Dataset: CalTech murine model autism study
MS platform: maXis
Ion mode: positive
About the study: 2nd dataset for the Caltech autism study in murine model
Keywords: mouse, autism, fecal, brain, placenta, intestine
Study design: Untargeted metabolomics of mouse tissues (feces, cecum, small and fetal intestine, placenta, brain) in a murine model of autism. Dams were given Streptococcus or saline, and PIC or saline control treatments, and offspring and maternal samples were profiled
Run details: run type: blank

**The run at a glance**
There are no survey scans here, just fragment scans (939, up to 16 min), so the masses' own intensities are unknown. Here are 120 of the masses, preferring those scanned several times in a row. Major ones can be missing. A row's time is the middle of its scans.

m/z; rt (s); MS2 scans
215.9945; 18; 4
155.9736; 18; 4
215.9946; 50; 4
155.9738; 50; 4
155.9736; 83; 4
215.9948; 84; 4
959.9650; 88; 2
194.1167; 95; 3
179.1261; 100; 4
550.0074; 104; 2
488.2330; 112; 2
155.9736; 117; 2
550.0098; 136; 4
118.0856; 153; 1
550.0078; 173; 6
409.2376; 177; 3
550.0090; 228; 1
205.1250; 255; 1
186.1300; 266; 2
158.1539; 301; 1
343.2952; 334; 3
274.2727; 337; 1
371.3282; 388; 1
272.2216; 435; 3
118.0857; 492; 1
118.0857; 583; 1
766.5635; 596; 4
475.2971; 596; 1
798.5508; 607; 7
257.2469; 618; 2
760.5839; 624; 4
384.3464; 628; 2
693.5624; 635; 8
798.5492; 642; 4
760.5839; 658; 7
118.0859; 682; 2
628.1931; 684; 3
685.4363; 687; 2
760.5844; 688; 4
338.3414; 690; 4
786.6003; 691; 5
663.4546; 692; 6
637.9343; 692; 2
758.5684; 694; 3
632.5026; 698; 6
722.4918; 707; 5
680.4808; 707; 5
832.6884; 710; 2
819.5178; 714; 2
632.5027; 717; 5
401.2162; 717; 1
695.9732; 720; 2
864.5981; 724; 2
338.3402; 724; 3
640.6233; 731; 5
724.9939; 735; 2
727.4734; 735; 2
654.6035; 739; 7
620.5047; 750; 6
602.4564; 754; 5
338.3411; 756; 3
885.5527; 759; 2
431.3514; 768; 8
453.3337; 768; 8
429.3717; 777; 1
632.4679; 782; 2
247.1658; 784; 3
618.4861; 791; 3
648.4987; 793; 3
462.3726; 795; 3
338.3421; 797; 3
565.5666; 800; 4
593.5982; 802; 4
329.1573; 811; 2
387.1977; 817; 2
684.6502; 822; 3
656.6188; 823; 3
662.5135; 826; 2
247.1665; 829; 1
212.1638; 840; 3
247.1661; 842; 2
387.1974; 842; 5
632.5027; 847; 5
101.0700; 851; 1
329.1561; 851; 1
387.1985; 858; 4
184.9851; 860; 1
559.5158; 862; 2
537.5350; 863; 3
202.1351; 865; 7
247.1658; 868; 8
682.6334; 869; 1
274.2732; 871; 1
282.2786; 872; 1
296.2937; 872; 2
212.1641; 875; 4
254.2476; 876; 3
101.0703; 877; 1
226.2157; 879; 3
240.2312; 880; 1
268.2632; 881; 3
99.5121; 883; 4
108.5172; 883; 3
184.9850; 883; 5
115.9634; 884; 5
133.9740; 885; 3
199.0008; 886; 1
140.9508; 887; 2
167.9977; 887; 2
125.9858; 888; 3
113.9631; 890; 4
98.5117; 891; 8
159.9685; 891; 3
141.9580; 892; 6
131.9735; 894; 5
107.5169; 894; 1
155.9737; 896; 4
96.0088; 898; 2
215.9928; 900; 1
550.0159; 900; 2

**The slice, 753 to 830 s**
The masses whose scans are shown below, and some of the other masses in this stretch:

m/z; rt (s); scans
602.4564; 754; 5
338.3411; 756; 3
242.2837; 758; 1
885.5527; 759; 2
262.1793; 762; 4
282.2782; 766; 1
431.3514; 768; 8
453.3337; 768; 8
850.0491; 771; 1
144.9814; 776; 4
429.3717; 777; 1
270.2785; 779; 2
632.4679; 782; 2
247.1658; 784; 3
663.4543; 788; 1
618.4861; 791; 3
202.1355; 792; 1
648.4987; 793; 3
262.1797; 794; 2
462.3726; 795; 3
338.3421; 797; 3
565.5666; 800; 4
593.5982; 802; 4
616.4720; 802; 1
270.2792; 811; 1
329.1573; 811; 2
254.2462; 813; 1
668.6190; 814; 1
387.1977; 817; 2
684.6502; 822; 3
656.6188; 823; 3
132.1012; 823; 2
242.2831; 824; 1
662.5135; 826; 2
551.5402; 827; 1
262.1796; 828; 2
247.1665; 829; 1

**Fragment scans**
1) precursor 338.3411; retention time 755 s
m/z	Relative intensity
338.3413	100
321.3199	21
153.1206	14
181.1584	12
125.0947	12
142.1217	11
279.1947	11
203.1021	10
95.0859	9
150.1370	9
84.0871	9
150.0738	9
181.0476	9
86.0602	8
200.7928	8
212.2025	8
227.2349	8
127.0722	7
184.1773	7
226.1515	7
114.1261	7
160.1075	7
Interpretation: Ion formula probably C22H44NO+.

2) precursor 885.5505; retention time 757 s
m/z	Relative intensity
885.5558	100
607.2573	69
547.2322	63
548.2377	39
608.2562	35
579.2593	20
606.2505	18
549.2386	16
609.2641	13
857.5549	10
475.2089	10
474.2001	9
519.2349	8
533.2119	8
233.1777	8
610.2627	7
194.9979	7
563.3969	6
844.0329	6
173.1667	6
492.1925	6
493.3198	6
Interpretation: C55H73N4O6+; most likely C55H72N4O6 as [M+H]+. No structure assigned.
Peak assignments: m/z 474.2001 C27H28N3O5+; m/z 492.1925 C30H26N3O4+; m/z 547.2322 C33H31N4O4+; m/z 548.2377 C35H34NO5+; m/z 579.2593 C34H35N4O5+; m/z 607.2573 C35H35N4O6+; m/z 857.5549 C54H73N4O5+; m/z 885.5558 C55H73N4O6+ (precursor)

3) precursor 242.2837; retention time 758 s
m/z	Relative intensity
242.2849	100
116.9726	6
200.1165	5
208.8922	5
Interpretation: Ion formula probably C16H36N+.

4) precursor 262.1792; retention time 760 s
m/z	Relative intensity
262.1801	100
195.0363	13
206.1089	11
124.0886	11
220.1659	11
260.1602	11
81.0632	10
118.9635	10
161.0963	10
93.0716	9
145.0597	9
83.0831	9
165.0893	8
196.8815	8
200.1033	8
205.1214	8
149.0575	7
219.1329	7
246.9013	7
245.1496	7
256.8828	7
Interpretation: Ion formula probably C16H24NO2+. A better scan would help confirm this.

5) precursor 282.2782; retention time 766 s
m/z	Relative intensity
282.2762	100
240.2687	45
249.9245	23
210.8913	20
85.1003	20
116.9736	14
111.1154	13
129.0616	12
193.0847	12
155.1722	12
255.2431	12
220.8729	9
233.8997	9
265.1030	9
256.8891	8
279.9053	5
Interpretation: C18H36NO+; most likely C18H35NO as [M+H]+. No structure assigned.

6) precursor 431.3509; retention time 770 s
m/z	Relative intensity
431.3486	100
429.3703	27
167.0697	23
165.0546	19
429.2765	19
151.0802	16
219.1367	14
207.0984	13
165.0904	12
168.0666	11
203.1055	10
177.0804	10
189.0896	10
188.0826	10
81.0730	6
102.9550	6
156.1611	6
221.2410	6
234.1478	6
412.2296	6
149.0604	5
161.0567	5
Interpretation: Ion formula probably C28H47O3+. A better scan would help confirm this.

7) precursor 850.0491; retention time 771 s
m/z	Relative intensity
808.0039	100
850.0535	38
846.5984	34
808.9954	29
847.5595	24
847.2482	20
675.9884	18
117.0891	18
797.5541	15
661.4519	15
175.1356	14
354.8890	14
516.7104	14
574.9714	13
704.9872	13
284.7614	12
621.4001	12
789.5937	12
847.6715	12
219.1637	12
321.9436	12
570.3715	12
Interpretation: Losses from the precursor: C3H6 to 808.0039.

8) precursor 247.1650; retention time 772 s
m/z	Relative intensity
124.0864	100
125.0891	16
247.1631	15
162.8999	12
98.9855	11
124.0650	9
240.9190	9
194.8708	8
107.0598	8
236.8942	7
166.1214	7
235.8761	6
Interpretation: Ion formula probably C12H19N6+. A better scan would help confirm this.
Peak assignments: m/z 107.0598 C6H7N2+; m/z 124.0864 C6H10N3+; m/z 247.1631 C12H19N6+ (precursor)

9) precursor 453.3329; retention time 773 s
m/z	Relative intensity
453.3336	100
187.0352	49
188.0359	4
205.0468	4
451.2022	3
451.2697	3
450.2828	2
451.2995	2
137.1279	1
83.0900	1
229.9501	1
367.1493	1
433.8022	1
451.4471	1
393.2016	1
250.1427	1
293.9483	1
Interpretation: Ion formula probably C28H46NaO3+. Another ion of the same compound would help confirm this.
Peak assignments: m/z 187.0352 C9H8NaO3+; m/z 453.3336 C28H46NaO3+ (precursor)

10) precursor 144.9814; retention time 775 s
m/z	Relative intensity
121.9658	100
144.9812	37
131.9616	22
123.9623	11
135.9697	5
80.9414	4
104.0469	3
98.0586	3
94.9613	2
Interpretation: Reads as inorganic or metal-containing ion.

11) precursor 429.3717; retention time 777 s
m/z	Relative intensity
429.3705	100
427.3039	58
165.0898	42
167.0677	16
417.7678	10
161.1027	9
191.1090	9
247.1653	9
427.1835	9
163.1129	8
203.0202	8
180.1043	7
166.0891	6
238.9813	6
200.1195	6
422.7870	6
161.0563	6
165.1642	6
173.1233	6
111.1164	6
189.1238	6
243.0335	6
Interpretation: Ion formula probably C29H49O2+.

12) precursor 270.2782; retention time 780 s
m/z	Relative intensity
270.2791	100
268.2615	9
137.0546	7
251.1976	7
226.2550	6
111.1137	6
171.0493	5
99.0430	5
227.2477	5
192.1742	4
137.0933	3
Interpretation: Ion formula probably C17H36NO+. A better scan would help confirm this.

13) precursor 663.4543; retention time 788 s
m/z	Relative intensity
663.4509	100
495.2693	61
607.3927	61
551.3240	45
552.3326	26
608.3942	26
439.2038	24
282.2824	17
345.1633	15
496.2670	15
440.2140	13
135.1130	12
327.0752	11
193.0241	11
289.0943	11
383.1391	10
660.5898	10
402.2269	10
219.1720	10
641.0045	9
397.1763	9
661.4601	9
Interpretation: [M+H]+ of C42H63O4P; best candidate, uncertain: Tris(2,4-di-tert-butylphenyl)phosphate, CC(C)(C)c1ccc(OP(=O)(Oc2ccc(C(C)(C)C)cc2C(C)(C)C)Oc2ccc(C(C)(C)C)cc2C(C)(C)C)c(C(C)(C)C)c1.

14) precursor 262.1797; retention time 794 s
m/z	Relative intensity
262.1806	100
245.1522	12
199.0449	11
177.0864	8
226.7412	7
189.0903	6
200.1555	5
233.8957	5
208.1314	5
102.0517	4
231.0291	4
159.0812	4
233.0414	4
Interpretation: Ion formula probably C16H24NO2+.

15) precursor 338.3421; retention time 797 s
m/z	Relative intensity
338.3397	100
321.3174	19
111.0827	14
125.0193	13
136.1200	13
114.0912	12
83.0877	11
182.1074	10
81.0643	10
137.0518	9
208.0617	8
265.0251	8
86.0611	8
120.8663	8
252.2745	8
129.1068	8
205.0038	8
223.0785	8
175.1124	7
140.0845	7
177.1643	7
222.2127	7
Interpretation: Ion formula probably C22H44NO+.

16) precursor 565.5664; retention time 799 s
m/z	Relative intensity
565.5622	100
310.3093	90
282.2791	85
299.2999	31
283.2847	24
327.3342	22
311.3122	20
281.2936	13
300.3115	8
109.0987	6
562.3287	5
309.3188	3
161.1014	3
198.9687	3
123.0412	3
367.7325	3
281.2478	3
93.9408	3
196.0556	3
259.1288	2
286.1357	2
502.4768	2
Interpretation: [M+H]+ of C36H72N2O2; a weak lead is N-[2-(hexadecanoylamino)ethyl]octadecanamide, CCCCCCCCCCCCCCCCCC(=O)NCCNC(=O)CCCCCCCCCCCCCCC or something close to it.
Peak assignments: m/z 281.2936 C18H37N2+; m/z 282.2791 C18H36NO+; m/z 310.3093 C20H40NO+; m/z 327.3342 C20H43N2O+; m/z 565.5622 C36H73N2O2+ (precursor)

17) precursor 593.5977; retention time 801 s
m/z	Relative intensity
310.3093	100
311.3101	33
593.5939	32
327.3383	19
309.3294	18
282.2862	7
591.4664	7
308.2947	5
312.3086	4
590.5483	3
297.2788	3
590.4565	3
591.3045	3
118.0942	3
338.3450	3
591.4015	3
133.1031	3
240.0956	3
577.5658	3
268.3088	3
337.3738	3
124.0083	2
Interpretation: Ion formula probably C38H77N2O2+. The call may need more than this one scan.
Structure candidates for C38H76N2O2 [M+H]+, most likely first: CCCCCCCCCCCCCCCCCC(=O)NCCNC(=O)CCCCCCCCCCCCCCCCC: 0.39; other: 0.61
Peak assignments: m/z 308.2947 C20H38NO+; m/z 310.3093 C20H40NO+; m/z 327.3383 C20H43N2O+; m/z 593.5939 C38H77N2O2+ (precursor)

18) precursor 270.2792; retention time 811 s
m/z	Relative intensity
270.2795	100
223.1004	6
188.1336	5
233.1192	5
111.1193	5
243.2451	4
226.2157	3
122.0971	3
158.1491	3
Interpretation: Ion formula probably C17H36NO+. A better scan would help confirm this.

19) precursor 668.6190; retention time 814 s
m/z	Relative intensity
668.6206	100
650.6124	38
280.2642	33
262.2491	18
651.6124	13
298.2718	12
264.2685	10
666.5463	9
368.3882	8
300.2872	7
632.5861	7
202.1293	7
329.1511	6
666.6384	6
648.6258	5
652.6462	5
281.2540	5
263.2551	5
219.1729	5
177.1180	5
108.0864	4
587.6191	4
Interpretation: Ion formula C41H82NO5+; adduct and structure open.

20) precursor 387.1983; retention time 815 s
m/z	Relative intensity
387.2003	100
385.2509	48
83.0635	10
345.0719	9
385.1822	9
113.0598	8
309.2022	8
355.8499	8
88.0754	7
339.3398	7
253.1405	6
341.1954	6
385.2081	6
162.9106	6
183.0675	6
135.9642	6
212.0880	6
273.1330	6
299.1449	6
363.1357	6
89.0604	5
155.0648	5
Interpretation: No annotation.

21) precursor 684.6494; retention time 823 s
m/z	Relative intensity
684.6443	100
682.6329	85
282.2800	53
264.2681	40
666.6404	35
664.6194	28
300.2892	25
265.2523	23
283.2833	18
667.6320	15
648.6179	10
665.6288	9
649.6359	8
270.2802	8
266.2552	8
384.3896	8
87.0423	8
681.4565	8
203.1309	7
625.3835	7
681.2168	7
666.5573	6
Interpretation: Ion formula C42H86NO5+; adduct and structure open.
Peak assignments: m/z 264.2681 C18H34N+; m/z 265.2523 C18H33O+; m/z 270.2802 C17H36NO+; m/z 282.2800 C18H36NO+; m/z 300.2892 C18H38NO2+; m/z 666.6404 C42H84NO4+; m/z 684.6443 C42H86NO5+ (precursor)

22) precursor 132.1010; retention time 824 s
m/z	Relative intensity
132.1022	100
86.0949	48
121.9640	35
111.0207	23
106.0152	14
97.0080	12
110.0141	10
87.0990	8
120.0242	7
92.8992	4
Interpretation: Ion formula C6H14NO2+; adduct and structure open. A better scan would help confirm this.

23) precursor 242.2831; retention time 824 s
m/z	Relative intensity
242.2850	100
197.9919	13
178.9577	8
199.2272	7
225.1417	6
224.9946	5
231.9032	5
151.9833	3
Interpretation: Ion formula probably C16H36N+.

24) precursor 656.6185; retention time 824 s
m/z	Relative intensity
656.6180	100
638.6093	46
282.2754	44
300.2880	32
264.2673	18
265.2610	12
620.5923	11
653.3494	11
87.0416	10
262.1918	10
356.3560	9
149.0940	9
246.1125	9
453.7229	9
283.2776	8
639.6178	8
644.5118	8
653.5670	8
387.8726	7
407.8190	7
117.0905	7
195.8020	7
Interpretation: C40H82NO5+; most likely C40H81NO5 as [M+H]+. No structure assigned.

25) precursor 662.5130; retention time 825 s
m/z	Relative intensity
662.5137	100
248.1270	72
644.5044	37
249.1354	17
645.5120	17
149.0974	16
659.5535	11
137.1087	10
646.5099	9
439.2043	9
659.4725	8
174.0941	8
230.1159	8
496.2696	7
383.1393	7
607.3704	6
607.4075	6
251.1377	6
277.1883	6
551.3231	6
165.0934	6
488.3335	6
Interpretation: Ranked ion formulas (unconfirmed): C36H73NO7P+ 0.85. Top candidate: [M+H]+ of C36H72NO7P. If C36H73NO7P+: assigned ions: 644.5044 C36H71NO6P+, 248.1270 C14H18NO3+. Losses from the precursor: H2O to 644.5044.

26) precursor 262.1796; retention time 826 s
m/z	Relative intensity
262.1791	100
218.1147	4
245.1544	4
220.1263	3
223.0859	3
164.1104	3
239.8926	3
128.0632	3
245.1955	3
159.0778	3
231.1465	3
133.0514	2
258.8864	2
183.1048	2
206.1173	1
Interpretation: Ion formula probably C16H24NO2+. A better scan would help confirm this.

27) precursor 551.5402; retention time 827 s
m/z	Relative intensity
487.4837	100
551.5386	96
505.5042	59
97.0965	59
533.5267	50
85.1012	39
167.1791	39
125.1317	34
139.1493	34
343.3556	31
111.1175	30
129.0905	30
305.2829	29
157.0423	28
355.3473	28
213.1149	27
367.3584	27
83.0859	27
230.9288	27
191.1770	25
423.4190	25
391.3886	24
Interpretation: Ion formula probably C36H71O3+.

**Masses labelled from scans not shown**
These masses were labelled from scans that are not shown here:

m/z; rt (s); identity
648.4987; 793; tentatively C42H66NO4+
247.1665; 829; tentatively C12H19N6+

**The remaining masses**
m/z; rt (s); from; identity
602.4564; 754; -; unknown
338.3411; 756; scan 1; tentatively C22H44NO+
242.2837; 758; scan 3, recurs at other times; tentatively C16H36N+ (perhaps background, or a peak's tail)
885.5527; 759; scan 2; probably C55H72N4O6 [M+H]+
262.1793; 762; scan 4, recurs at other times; tentatively C16H24NO2+ (perhaps background, or a peak's tail)
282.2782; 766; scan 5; probably C18H35NO [M+H]+
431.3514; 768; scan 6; tentatively C28H47O3+
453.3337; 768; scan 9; tentatively C28H46NaO3+
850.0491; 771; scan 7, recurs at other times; unknown (perhaps background, or a peak's tail)
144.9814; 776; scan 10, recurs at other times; probably an inorganic or metal-containing ion (perhaps background, or a peak's tail)
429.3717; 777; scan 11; tentatively C29H49O2+
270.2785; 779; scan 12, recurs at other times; tentatively C17H36NO+ (perhaps background, or a peak's tail)
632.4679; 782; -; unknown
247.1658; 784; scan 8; tentatively C12H19N6+
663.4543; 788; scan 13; tentatively Tris(2,4-di-tert-butylphenyl)phosphate, C42H63O4P [M+H]+, usually a lab contaminant
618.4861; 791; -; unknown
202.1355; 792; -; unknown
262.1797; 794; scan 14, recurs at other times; tentatively C16H24NO2+ (perhaps background, or a peak's tail)
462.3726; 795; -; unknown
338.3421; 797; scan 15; tentatively C22H44NO+
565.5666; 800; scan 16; tentatively N-[2-(hexadecanoylamino)ethyl]octadecanamide or an isomer, C36H72N2O2 [M+H]+, usually a lab contaminant
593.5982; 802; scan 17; tentatively C38H77N2O2+
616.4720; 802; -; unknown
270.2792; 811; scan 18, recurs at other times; tentatively C17H36NO+ (perhaps background, or a peak's tail)
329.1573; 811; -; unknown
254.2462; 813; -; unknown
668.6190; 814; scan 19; probably C41H82NO5+
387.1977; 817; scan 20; unknown
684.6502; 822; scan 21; C42H86NO5+
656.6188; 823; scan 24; probably C40H81NO5 [M+H]+
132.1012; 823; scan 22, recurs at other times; probably C6H14NO2+ (perhaps background, or a peak's tail)
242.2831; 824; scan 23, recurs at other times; tentatively C16H36N+ (perhaps background, or a peak's tail)
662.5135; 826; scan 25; unknown
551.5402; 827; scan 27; tentatively C36H71O3+
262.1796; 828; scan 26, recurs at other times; tentatively C16H24NO2+ (perhaps background, or a peak's tail)